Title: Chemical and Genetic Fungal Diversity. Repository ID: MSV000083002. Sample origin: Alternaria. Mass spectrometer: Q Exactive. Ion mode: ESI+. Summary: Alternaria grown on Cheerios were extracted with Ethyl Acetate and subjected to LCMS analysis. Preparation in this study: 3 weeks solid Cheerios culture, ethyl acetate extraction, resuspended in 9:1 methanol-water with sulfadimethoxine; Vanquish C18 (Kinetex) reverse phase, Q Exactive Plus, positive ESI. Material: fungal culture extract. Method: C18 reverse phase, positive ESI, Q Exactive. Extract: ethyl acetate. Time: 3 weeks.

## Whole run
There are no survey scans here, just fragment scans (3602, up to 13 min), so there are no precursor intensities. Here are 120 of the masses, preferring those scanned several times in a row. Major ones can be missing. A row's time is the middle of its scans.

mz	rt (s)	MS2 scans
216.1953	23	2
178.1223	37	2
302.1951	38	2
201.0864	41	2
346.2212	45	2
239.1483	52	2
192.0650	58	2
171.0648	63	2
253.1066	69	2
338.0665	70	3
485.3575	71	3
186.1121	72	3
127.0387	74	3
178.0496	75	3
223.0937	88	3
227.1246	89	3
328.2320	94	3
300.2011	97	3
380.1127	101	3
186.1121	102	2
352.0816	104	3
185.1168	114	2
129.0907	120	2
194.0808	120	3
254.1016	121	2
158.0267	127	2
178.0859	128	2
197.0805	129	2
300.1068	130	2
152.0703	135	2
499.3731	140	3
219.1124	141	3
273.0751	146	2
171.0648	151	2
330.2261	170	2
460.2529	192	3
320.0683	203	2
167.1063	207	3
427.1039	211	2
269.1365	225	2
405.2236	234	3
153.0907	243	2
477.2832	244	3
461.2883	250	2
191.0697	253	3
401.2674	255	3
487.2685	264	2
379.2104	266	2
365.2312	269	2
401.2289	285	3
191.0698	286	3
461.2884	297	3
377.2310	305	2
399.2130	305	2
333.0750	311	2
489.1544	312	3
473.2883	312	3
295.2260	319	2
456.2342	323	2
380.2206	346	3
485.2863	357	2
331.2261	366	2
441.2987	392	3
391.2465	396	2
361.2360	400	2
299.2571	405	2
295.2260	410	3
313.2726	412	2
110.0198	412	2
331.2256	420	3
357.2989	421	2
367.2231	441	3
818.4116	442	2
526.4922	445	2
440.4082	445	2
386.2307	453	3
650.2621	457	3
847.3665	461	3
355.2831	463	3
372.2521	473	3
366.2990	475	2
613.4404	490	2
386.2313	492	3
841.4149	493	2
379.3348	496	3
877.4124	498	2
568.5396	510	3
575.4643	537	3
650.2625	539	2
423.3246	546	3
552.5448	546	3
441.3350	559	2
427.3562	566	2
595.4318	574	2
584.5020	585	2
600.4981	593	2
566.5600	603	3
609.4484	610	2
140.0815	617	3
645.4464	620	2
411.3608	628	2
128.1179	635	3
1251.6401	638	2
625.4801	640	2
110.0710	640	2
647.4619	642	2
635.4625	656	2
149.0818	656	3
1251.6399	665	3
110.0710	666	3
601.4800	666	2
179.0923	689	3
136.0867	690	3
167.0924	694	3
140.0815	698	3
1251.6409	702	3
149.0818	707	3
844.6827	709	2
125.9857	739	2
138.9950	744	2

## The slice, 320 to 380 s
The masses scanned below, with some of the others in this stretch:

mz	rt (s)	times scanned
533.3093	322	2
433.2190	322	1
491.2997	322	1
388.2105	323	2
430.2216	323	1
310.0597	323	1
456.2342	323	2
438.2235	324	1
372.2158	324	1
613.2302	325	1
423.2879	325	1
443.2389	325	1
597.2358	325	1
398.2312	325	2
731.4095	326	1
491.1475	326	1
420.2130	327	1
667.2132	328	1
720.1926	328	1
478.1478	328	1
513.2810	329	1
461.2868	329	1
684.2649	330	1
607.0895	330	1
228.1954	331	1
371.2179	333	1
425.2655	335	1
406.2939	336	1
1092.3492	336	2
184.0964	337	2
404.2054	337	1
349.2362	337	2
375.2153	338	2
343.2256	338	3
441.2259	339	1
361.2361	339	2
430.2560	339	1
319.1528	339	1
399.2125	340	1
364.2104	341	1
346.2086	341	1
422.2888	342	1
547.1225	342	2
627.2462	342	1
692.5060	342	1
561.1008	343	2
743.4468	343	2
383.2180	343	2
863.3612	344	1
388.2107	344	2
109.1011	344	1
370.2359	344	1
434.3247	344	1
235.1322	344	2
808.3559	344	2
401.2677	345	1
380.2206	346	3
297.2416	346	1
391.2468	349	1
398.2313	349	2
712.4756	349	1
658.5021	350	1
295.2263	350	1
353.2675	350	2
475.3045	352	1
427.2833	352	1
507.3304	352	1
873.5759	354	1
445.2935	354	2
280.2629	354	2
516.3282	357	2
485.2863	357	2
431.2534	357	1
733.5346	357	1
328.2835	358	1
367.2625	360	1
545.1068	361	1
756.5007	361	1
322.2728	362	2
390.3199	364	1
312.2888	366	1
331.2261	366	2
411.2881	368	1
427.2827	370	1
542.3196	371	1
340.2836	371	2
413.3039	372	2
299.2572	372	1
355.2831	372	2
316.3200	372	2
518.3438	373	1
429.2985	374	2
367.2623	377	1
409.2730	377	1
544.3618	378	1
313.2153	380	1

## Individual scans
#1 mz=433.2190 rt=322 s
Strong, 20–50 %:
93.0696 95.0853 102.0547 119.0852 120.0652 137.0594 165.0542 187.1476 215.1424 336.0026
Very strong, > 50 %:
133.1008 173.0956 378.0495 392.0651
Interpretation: Ion formula probably C22H34NaO7+. A better scan would help confirm this. Confidence 0.71.
Assigned peaks:
  93.0696 C7H9+
  95.0853 C7H11+
  119.0852 C9H11+
  133.1008 C10H13+
  137.0594 C8H9O2+
  165.0542 C9H9O3+
  173.0956 C12H13O+
  187.1476 C14H19+
  215.1424 C15H19O+

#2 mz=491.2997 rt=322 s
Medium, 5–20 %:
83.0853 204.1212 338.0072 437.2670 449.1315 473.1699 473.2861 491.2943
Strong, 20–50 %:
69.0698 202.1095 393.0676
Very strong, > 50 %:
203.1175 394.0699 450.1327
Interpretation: Composition C28H43O7+; not identified further. A better scan would help confirm this. Some main peaks are unassigned, so the spectrum may be mixed.

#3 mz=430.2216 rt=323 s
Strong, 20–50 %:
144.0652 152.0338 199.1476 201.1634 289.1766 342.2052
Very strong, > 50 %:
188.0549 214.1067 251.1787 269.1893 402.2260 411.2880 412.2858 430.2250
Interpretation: Neutral losses: CO to 402.2260. Fragments with one fitting formula: 144.0652 C6H10NO3+.

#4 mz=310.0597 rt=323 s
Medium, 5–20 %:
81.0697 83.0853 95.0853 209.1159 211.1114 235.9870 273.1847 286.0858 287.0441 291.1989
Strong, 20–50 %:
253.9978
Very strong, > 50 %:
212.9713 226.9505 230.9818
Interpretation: Reads as inorganic or metal-containing ion. Confidence 0.80.

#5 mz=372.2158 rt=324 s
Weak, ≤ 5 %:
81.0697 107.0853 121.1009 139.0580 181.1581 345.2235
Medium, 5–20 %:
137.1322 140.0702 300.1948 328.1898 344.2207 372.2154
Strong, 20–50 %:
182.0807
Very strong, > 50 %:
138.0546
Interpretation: Composition C22H30NO4+; not identified further. Confidence 0.95.
Assigned peaks:
  137.1322 C10H17+
  138.0546 C7H8NO2+
  140.0702 C7H10NO2+
  182.0807 C9H12NO3+ (C13H18O lost)
  300.1948 C19H26NO2+ (C3H4O2 lost)
  328.1898 C20H26NO3+ (C2H4O lost)
  344.2207 C21H30NO3+ (CO lost)
  372.2154 C22H30NO4+ precursor

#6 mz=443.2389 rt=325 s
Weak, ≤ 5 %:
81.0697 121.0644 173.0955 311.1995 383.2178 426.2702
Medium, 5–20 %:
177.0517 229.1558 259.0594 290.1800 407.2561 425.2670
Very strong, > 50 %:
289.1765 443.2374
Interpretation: C24H36NaO6+; most likely C24H36O6 as [M+Na]+. No structure assigned. Confidence 0.96.
Assigned peaks:
  177.0517 C8H10NaO3+
  229.1558 C14H22NaO+
  289.1765 C16H26NaO3+ (C8H10O3 lost)
  311.1995 C21H27O2+
  383.2178 C22H32NaO4+ (C2H4O2 lost)
  443.2374 C24H36NaO6+ precursor

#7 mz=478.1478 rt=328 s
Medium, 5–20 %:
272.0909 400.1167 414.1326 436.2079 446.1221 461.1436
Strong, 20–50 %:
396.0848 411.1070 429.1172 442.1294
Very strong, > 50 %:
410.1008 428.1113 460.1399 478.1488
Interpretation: C26H24NO8+; most likely C26H23NO8 as [M+H]+. No structure assigned. Confidence 0.96.
Assigned peaks:
  272.0909 C15H14NO4+
  396.0848 C24H14NO5+
  400.1167 C24H18NO5+ (C2H6O3 lost)
  410.1008 C25H16NO5+
  414.1326 C25H20NO5+ (CH2O2 + H2O lost)
  428.1113 C25H18NO6+
  446.1221 C25H20NO7+ (CH4O lost)
  478.1488 C26H24NO8+ precursor

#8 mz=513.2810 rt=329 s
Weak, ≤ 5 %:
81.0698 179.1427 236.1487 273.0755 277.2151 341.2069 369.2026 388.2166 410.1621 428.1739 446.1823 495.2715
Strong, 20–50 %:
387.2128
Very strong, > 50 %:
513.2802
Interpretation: C28H42NaO7+; most likely C28H42O7 as [M+Na]+. No structure assigned. Confidence 0.94.
Assigned peaks:
  273.0755 C15H13O5+
  369.2026 C21H30NaO4+ (C7H12O3 lost)
  387.2128 C21H32NaO5+ (C7H10O2 lost)
  495.2715 C28H40NaO6+ (H2O lost)
  513.2802 C28H42NaO7+ precursor

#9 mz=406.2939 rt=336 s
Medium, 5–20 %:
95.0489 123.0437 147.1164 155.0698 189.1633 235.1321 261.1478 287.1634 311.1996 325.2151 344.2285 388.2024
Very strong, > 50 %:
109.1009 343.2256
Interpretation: C24H40NO4+; most likely C24H36O4 as [M+NH4]+. No structure assigned. Confidence 0.99.
Assigned peaks:
  95.0489 C6H7O+
  109.1009 C8H13+
  123.0437 C7H7O2+
  147.1164 C11H15+
  155.0698 C8H11O3+
  189.1633 C14H21+
  235.1321 C14H19O3+ (C10H21NO lost)
  261.1478 C16H21O3+ (C8H19NO lost)
  311.1996 C21H27O2+
  325.2151 C22H29O2+
  343.2256 C22H31O3+

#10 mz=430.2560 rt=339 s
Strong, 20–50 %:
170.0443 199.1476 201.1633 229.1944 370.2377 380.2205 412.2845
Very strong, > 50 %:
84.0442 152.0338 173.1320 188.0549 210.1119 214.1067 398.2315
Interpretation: C25H36NO5+; most likely C25H35NO5 as [M+H]+. No structure assigned. Confidence 0.91.
Assigned peaks:
  84.0442 C4H6NO+
  152.0338 C7H6NO3+
  170.0443 C7H8NO4+
  173.1320 C13H17+
  188.0549 C7H10NO5+
  199.1476 C15H19+
  201.1633 C15H21+
  210.1119 C11H16NO3+
  214.1067 C10H16NO4+
  229.1944 C17H25+
  370.2377 C23H32NO3+ (C2H4O2 lost)
  380.2205 C24H30NO3+
  398.2315 C24H32NO4+ (CH4O lost)

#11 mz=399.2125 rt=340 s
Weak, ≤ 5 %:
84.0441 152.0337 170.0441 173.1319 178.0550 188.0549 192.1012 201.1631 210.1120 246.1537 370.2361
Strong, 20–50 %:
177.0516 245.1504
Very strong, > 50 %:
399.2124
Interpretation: C22H32NaO5+; most likely C22H32O5 as [M+Na]+. No structure assigned. Confidence 0.95.
Assigned peaks:
  173.1319 C13H17+
  177.0516 C8H10NaO3+
  245.1504 C14H22NaO2+ (C8H10O3 lost)
  399.2124 C22H32NaO5+ precursor

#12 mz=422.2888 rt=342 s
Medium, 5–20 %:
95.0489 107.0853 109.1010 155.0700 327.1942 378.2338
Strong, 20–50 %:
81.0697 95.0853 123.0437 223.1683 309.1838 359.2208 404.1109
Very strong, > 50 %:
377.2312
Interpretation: C24H40NO5+; most likely C24H36O5 as [M+NH4]+. No structure assigned. Confidence 0.96.
Assigned peaks:
  81.0697 C6H9+
  95.0489 C6H7O+
  95.0853 C7H11+
  107.0853 C8H11+
  109.1010 C8H13+
  123.0437 C7H7O2+
  155.0700 C8H11O3+
  223.1683 C14H23O2+ (C10H17NO3 lost)
  309.1838 C21H25O2+
  327.1942 C21H27O3+
  359.2208 C22H31O4+
  377.2312 C22H33O5+ (C2H7N lost)

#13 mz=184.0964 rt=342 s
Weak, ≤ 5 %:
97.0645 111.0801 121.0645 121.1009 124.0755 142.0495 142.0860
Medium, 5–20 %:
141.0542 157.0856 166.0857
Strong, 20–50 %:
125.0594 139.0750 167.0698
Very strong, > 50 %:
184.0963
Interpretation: C9H14NO3+; most likely C9H13NO3 as [M+H]+. No structure assigned. Confidence 0.91.
Chance of each structure for C9H13NO3 [M+H]+:
  0.15 3-Aipta, CC(=O)C1=C(O)C(C(C)C)NC1=O
  0.85 other
Assigned peaks:
  97.0645 C6H9O+ (C3H5NO2 lost)
  111.0801 C7H11O+ (C2H3NO2 lost)
  121.0645 C8H9O+ (CH5NO2 lost)
  124.0755 C7H10NO+ (C2H4O2 lost)
  125.0594 C7H9O2+ (C2H5NO lost)
  139.0750 C8H11O2+ (CH3NO lost)
  141.0542 C7H9O3+ (C2H5N lost)
  142.0495 C6H8NO3+ (C3H6 lost)
  142.0860 C7H12NO2+ (C2H2O lost)
  157.0856 C8H13O3+ (HCN lost)
  166.0857 C9H12NO2+ (H2O lost)
  167.0698 C9H11O3+ (NH3 lost)
  184.0963 C9H14NO3+ precursor

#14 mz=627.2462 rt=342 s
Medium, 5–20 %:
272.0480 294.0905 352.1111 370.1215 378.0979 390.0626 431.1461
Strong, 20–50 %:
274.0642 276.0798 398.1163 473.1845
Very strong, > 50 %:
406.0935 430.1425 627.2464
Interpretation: Candidate ion formulas, none certain: C31H39N4O8S+ 0.08.

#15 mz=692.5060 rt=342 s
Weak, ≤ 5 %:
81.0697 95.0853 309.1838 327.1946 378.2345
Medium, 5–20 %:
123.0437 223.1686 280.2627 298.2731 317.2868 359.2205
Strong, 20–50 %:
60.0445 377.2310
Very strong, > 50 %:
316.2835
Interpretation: Fragments with one fitting formula: 123.0437 C7H7O2+, 60.0445 C2H6NO+. Candidate ion formulas, none certain: C40H70NO8+ 0.40; C38H71NNaO8+ 0.08.

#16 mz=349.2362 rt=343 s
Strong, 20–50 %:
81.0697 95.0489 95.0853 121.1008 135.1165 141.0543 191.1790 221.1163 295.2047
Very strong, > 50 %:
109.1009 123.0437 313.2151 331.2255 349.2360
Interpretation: Composition C21H33O4+; not identified further. Confidence 1.00.
Assigned peaks:
  81.0697 C6H9+
  95.0489 C6H7O+
  95.0853 C7H11+
  109.1009 C8H13+
  123.0437 C7H7O2+
  135.1165 C10H15+
  141.0543 C7H9O3+
  191.1790 C14H23+ (C7H10O4 lost)
  221.1163 C13H17O3+ (C8H16O lost)
  295.2047 C21H27O+ (3 H2O lost)
  313.2151 C21H29O2+ (2 H2O lost)
  331.2255 C21H31O3+ (H2O lost)
  349.2360 C21H33O4+ precursor

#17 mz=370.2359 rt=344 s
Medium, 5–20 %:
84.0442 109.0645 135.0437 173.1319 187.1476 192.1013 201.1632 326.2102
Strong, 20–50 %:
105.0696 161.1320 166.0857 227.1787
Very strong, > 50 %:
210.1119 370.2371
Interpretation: Composition C23H32NO3+; not identified further. Confidence 0.93.
Assigned peaks:
  84.0442 C4H6NO+
  105.0696 C8H9+
  109.0645 C7H9O+
  135.0437 C8H7O2+
  161.1320 C12H17+
  166.0857 C9H12NO2+
  173.1319 C13H17+ (C10H15NO3 lost)
  187.1476 C14H19+ (C9H13NO3 lost)
  192.1013 C11H14NO2+ (C12H18O lost)
  201.1632 C15H21+ (C8H11NO3 lost)
  210.1119 C11H16NO3+ (C12H16 lost)
  227.1787 C17H23+ (C6H9NO3 lost)
  326.2102 C21H28NO2+ (C2H4O lost)
  370.2371 C23H32NO3+ precursor

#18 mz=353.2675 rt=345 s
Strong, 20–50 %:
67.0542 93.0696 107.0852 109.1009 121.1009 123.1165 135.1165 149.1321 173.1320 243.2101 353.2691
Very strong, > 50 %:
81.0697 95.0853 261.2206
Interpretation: Composition C21H37O4+; not identified further. Confidence 1.00.
Assigned peaks:
  67.0542 C5H7+
  81.0697 C6H9+
  93.0696 C7H9+
  95.0853 C7H11+
  107.0852 C8H11+
  109.1009 C8H13+
  123.1165 C9H15+
  135.1165 C10H15+
  149.1321 C11H17+
  173.1320 C13H17+
  243.2101 C18H27+
  261.2206 C18H29O+ (C3H8O3 lost)
  353.2691 C21H37O4+ precursor

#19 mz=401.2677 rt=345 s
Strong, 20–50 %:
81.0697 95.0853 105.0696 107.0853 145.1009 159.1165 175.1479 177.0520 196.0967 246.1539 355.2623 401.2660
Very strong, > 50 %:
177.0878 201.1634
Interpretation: Composition C25H37O4+; not identified further. A better scan would help confirm this. Confidence 0.98.
Assigned peaks:
  81.0697 C6H9+
  95.0853 C7H11+
  105.0696 C8H9+
  107.0853 C8H11+
  145.1009 C11H13+
  159.1165 C12H15+
  175.1479 C13H19+
  201.1634 C15H21+
  355.2623 C24H35O2+ (CH2O2 lost)
  401.2660 C25H37O4+ precursor

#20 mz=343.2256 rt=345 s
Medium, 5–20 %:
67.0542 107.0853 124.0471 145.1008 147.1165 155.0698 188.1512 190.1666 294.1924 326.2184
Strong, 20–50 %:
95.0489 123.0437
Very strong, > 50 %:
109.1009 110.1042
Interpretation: Composition C22H31O3+; not identified further. Confidence 0.98.
Assigned peaks:
  67.0542 C5H7+
  95.0489 C6H7O+
  107.0853 C8H11+
  109.1009 C8H13+
  123.0437 C7H7O2+
  145.1008 C11H13+ (C11H18O3 lost)
  147.1165 C11H15+ (C11H16O3 lost)
  155.0698 C8H11O3+ (C14H20 lost)

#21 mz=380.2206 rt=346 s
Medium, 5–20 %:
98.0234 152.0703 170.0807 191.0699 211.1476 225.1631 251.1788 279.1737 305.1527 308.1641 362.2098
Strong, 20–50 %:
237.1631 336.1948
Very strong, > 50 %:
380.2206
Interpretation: Composition C24H30NO3+; not identified further. Confidence 0.97.
Assigned peaks:
  98.0234 C4H4NO2+
  152.0703 C8H10NO2+
  170.0807 C8H12NO3+
  191.0699 C11H11O3+ (C13H19N lost)
  211.1476 C16H19+ (C8H11NO3 lost)
  225.1631 C17H21+ (C7H9NO3 lost)
  237.1631 C18H21+ (C6H9NO3 lost)
  251.1788 C19H23+ (C5H7NO3 lost)
  279.1737 C20H23O+ (C4H7NO2 lost)
  305.1527 C21H21O2+ (C3H9NO lost)
  308.1641 C20H22NO2+ (C4H8O lost)
  336.1948 C22H26NO2+ (C2H4O lost)
  362.2098 C24H28NO2+ (H2O lost)
  380.2206 C24H30NO3+ precursor

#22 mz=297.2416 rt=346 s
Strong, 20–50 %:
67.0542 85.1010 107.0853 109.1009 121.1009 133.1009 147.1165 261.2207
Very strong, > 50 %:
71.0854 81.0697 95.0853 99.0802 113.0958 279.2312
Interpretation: Composition C18H33O3+; not identified further. Confidence 1.00.
Assigned peaks:
  67.0542 C5H7+
  71.0854 C5H11+
  81.0697 C6H9+
  85.1010 C6H13+
  95.0853 C7H11+
  99.0802 C6H11O+ (C12H22O2 lost)
  107.0853 C8H11+ (C10H22O3 lost)
  109.1009 C8H13+ (C10H20O3 lost)
  113.0958 C7H13O+ (C11H20O2 lost)
  133.1009 C10H13+
  147.1165 C11H15+
  261.2207 C18H29O+ (2 H2O lost)
  279.2312 C18H31O2+ (H2O lost)

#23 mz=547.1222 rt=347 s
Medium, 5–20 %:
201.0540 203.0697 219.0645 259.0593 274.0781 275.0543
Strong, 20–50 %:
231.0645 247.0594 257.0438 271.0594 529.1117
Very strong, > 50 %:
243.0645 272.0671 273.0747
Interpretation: C29H23O11+; most likely C29H22O11 as [M+H]+. No structure assigned. Confidence 0.91.
Assigned peaks:
  201.0540 C12H9O3+
  203.0697 C12H11O3+
  219.0645 C12H11O4+
  231.0645 C13H11O4+
  243.0645 C14H11O4+
  247.0594 C13H11O5+
  257.0438 C14H9O5+
  259.0593 C14H11O5+
  271.0594 C15H11O5+
  272.0671 C15H12O5+•
  273.0747 C15H13O5+
  275.0543 C14H11O6+
  529.1117 C29H21O10+ (H2O lost)

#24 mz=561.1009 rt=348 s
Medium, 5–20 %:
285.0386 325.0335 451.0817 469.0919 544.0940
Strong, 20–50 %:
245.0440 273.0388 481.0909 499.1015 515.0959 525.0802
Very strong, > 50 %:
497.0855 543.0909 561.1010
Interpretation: Composition C29H21O12+; not identified further. Confidence 0.99.
Assigned peaks:
  245.0440 C13H9O5+
  273.0388 C14H9O6+
  285.0386 C15H9O6+
  325.0335 C17H9O7+
  469.0919 C27H17O8+ (C2H4O4 lost)
  481.0909 C28H17O8+ (CH4O4 lost)
  497.0855 C28H17O9+ (CH2O2 + H2O lost)
  499.1015 C28H19O9+ (CH2O3 lost)
  515.0959 C28H19O10+ (CH2O2 lost)
  525.0802 C29H17O10+ (2 H2O lost)
  543.0909 C29H19O11+ (H2O lost)
  561.1010 C29H21O12+ precursor

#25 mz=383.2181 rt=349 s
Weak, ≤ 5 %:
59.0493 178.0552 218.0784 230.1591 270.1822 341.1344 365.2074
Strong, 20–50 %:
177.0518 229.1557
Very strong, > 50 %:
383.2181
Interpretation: C22H32NaO4+; most likely C22H32O4 as [M+Na]+. No structure assigned. Confidence 0.99.
Assigned peaks:
  59.0493 C3H7O+
  177.0518 C8H10NaO3+
  229.1557 C14H22NaO+ (C8H10O3 lost)
  383.2181 C22H32NaO4+ precursor

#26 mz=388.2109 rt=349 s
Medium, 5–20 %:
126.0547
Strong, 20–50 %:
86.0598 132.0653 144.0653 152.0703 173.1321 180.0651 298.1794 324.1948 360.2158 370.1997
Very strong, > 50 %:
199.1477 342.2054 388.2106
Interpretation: Composition C22H30NO5+; not identified further. Confidence 1.00.
Assigned peaks:
  86.0598 C4H8NO+
  126.0547 C6H8NO2+
  132.0653 C5H10NO3+
  144.0653 C6H10NO3+
  152.0703 C8H10NO2+
  173.1321 C13H17+
  180.0651 C9H10NO3+
  199.1477 C15H19+ (C7H11NO5 lost)
  298.1794 C19H24NO2+ (C3H6O3 lost)
  324.1948 C21H26NO2+ (CH2O2 + H2O lost)
  342.2054 C21H28NO3+ (CH2O2 lost)
  360.2158 C21H30NO4+ (CO lost)
  370.1997 C22H28NO4+ (H2O lost)
  388.2106 C22H30NO5+ precursor

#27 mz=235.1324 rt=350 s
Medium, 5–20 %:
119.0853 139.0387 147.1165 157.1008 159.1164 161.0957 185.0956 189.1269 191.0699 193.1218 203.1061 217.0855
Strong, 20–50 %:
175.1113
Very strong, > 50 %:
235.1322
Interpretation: Composition C14H19O3+; not identified further. Confidence 1.00. Class: Pyrans.
Assigned peaks:
  119.0853 C9H11+ (C5H8O3 lost)
  139.0387 C7H7O3+ (C7H12 lost)
  147.1165 C11H15+ (C3H4O3 lost)
  157.1008 C12H13+ (C2H6O3 lost)
  159.1164 C12H15+ (C2H4O3 lost)
  161.0957 C11H13O+ (C3H6O2 lost)
  175.1113 C12H15O+ (C2H4O2 lost)
  185.0956 C13H13O+
  189.1269 C13H17O+ (CH2O2 lost)
  191.0699 C11H11O3+ (C3H8 lost)
  193.1218 C12H17O2+ (C2H2O lost)
  203.1061 C13H15O2+ (CH4O lost)
  235.1322 C14H19O3+ precursor

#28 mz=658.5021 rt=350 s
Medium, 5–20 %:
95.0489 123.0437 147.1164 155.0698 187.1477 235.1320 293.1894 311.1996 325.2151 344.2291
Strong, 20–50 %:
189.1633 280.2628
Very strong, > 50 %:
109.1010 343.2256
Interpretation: Precursor ion composition C40H68NO6+; no structure assigned.
Assigned peaks:
  95.0489 C6H7O+
  109.1010 C8H13+
  123.0437 C7H7O2+
  147.1164 C11H15+
  155.0698 C8H11O3+
  187.1477 C14H19+
  189.1633 C14H21+
  235.1320 C14H19O3+
  280.2628 C18H34NO+
  293.1894 C21H25O+
  311.1996 C21H27O2+
  325.2151 C22H29O2+
  343.2256 C22H31O3+

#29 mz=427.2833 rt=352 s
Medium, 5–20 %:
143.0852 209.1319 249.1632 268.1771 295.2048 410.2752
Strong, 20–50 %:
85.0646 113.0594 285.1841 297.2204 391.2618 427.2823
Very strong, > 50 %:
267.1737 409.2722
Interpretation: Composition C27H39O4+; not identified further. Confidence 0.99.
Assigned peaks:
  85.0646 C5H9O+
  113.0594 C6H9O2+
  143.0852 C11H11+
  209.1319 C16H17+
  249.1632 C19H21+ (C8H18O4 lost)
  267.1737 C19H23O+ (C8H16O3 lost)
  285.1841 C19H25O2+ (C8H14O2 lost)
  295.2048 C21H27O+ (C6H12O3 lost)
  297.2204 C21H29O+ (C6H10O3 lost)
  391.2618 C27H35O2+ (2 H2O lost)
  409.2722 C27H37O3+ (H2O lost)
  427.2823 C27H39O4+ precursor

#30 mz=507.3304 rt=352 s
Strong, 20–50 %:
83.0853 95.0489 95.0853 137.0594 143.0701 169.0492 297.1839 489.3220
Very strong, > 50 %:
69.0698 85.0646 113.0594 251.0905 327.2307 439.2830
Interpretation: Composition C29H47O7+; not identified further. Confidence 0.94.
Assigned peaks:
  69.0698 C5H9+
  83.0853 C6H11+
  85.0646 C5H9O+
  95.0489 C6H7O+
  95.0853 C7H11+
  113.0594 C6H9O2+
  137.0594 C8H9O2+
  143.0701 C7H11O3+
  169.0492 C8H9O4+
  251.0905 C13H15O5+
  327.2307 C22H31O2+ (C7H16O5 lost)
  439.2830 C28H39O4+

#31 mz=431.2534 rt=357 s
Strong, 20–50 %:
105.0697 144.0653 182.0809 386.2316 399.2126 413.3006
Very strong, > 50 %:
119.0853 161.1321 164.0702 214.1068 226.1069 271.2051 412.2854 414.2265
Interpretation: Composition C24H35N2O5+; not identified further. Confidence 0.97.
Assigned peaks:
  105.0697 C8H9+
  119.0853 C9H11+
  144.0653 C6H10NO3+
  161.1321 C12H17+
  164.0702 C9H10NO2+
  182.0809 C9H12NO3+
  214.1068 C10H16NO4+
  226.1069 C11H16NO4+
  271.2051 C19H27O+ (C5H8N2O4 lost)
  386.2316 C23H32NO4+ (CH3NO lost)
  414.2265 C24H32NO5+ (NH3 lost)

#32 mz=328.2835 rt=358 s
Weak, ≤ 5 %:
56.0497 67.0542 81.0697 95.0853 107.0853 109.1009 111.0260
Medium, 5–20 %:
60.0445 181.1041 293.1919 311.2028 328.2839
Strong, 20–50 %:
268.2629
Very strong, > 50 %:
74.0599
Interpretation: Composition C19H38NO3+; not identified further. Confidence 0.99.
Assigned peaks:
  60.0445 C2H6NO+
  74.0599 C3H8NO+
  109.1009 C8H13+
  268.2629 C17H34NO+ (C2H4O2 lost)
  328.2839 C19H38NO3+ precursor

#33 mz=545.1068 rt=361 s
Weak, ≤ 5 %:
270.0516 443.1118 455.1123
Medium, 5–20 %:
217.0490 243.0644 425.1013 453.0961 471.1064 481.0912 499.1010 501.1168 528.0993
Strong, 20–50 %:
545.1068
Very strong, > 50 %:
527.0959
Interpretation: C29H21O11+; most likely C29H20O11 as [M+H]+. No structure assigned. Confidence 0.97.
Assigned peaks:
  217.0490 C12H9O4+
  243.0644 C14H11O4+
  425.1013 C26H17O6+ (C3H4O5 lost)
  443.1118 C26H19O7+ (C3H2O4 lost)
  453.0961 C27H17O7+ (C2H4O4 lost)
  455.1123 C27H19O7+ (C2H2O4 lost)
  471.1064 C27H19O8+ (C2H2O3 lost)
  481.0912 C28H17O8+ (CH2O2 + H2O lost)
  499.1010 C28H19O9+ (CH2O2 lost)
  501.1168 C28H21O9+ (CO2 lost)
  527.0959 C29H19O10+ (H2O lost)
  545.1068 C29H21O11+ precursor

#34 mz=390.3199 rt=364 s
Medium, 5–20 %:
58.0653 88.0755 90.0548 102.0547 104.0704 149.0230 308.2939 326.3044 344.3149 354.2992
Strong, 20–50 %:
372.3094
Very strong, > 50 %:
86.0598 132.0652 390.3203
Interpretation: C21H44NO5+; most likely C21H43NO5 as [M+H]+. No structure assigned. Confidence 0.99.
Assigned peaks:
  58.0653 C3H8N+
  86.0598 C4H8NO+
  88.0755 C4H10NO+
  90.0548 C3H8NO2+
  102.0547 C4H8NO2+
  104.0704 C4H10NO2+
  132.0652 C5H10NO3+
  308.2939 C20H38NO+
  326.3044 C20H40NO2+ (CH2O2 + H2O lost)
  344.3149 C20H42NO3+ (CH2O2 lost)
  354.2992 C21H40NO3+ (2 H2O lost)
  372.3094 C21H42NO4+ (H2O lost)
  390.3203 C21H44NO5+ precursor

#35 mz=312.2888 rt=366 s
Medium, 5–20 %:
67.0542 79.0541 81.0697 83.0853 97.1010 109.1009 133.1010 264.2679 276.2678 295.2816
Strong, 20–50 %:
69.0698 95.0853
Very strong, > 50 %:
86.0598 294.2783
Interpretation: Composition C19H38NO2+; not identified further. Confidence 1.00.
Assigned peaks:
  67.0542 C5H7+
  69.0698 C5H9+
  79.0541 C6H7+
  81.0697 C6H9+
  83.0853 C6H11+
  86.0598 C4H8NO+
  95.0853 C7H11+
  97.1010 C7H13+
  109.1009 C8H13+
  133.1010 C10H13+
  264.2679 C18H34N+ (CH4O2 lost)
  276.2678 C19H34N+ (2 H2O lost)
  294.2783 C19H36NO+ (H2O lost)

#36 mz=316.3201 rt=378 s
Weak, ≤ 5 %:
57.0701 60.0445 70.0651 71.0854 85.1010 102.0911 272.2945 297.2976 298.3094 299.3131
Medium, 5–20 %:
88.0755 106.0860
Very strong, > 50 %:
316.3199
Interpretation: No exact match. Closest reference: Lauryldiethanolamine, CCCCCCCCCCCCN(CCO)CCO ([M+H]+ 274.2741), shifted by +42.0470 (+C3H6). Ion C19H42NO2+, neutral C19H41NO2. Suggests C3H6 more (longer chain). Treat the relationship as a lead only.
Assigned peaks:
  57.0701 C4H9+
  60.0445 C2H6NO+
  70.0651 C4H8N+
  71.0854 C5H11+
  85.1010 C6H13+
  88.0755 C4H10NO+
  102.0911 C5H12NO+
  106.0860 C4H12NO2+
  272.2945 C17H38NO+ (C2H4O lost)
  298.3094 C19H40NO+ (H2O lost)
  316.3199 C19H42NO2+ precursor

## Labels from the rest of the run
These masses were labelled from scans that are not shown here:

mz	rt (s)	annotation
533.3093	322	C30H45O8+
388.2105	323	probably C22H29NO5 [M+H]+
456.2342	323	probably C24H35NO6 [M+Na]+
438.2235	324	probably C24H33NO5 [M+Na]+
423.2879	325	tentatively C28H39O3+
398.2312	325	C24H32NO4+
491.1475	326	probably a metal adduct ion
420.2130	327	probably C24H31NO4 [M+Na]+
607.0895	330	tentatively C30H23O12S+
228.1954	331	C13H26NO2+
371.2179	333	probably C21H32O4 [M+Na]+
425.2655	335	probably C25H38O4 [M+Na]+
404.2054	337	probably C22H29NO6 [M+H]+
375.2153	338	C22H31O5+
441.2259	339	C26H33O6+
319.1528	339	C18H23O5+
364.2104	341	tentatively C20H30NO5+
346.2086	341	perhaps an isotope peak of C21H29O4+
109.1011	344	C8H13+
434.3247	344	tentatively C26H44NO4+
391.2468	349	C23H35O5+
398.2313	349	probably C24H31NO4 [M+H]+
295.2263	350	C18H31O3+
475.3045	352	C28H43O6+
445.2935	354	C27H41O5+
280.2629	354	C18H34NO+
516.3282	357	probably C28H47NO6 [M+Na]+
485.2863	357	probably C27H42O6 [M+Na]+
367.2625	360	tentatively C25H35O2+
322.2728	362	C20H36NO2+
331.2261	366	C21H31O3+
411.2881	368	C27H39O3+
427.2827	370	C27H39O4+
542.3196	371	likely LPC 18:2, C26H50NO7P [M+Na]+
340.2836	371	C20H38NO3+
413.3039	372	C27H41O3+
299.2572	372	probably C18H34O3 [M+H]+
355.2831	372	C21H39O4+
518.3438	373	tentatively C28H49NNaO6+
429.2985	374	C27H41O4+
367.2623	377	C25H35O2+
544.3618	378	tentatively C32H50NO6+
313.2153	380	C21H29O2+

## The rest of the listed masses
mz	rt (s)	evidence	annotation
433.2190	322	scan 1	tentatively C22H34NaO7+
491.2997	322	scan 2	probably C28H43O7+ (the spectrum may be mixed)
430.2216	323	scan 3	not assigned
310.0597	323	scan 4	probably an inorganic or metal-containing ion
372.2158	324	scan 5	C22H30NO4+
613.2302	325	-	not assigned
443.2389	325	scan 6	probably C24H36O6 [M+Na]+
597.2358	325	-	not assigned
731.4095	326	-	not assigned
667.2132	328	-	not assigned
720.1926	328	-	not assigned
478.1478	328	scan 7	probably C26H23NO8 [M+H]+
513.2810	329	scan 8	probably C28H42O7 [M+Na]+
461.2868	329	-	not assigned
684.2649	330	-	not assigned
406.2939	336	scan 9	probably C24H36O4 [M+NH4]+
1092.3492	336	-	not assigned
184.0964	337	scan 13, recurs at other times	probably C9H13NO3 [M+H]+ (perhaps background, or a peak's tail)
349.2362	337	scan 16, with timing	probably [M+H]+ of the molecule that gives 371.2179 (C21H32O4)
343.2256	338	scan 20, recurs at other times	C22H31O3+ (perhaps background, or a peak's tail)
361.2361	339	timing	probably [M+H]+ of the molecule that gives 383.2180 (C22H32O4)
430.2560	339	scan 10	probably C25H35NO5 [M+H]+
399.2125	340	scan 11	probably C22H32O5 [M+Na]+
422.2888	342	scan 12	probably C24H36O5 [M+NH4]+
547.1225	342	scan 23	probably C29H22O11 [M+H]+
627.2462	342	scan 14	not assigned
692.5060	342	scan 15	not assigned
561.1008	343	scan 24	C29H21O12+
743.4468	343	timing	probably [2M+Na]+ of the molecule that gives 383.2180 (C22H32O4)
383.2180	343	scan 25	probably C22H32O4 [M+Na]+
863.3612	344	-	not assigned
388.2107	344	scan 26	C22H30NO5+
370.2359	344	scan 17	C23H32NO3+
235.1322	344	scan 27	C14H19O3+
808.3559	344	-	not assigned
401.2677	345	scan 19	probably C25H37O4+
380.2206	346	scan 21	C24H30NO3+
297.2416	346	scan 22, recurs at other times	C18H33O3+ (perhaps background, or a peak's tail)
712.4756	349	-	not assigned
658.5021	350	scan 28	C40H68NO6+
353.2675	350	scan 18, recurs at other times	C21H37O4+ (perhaps background, or a peak's tail)
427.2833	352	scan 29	C27H39O4+
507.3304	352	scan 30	C29H47O7+
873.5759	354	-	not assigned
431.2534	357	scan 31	C24H35N2O5+
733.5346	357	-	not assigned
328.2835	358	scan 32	C19H38NO3+
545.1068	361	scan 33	probably C29H20O11 [M+H]+
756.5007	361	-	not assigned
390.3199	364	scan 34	probably C21H43NO5 [M+H]+
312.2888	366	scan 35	C19H38NO2+
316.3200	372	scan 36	probably C19H41NO2 [M+H]+
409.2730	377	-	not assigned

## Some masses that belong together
- At 333 s, 2 masses probably come from one molecule, C21H32O4: 371.2179 [M+Na]+ and 349.2362 [M+H]+.
- At 343 s, 3 masses probably come from one molecule, C22H32O4: 383.2180 [M+Na]+, 361.2361 [M+H]+ and 743.4468 [2M+Na]+.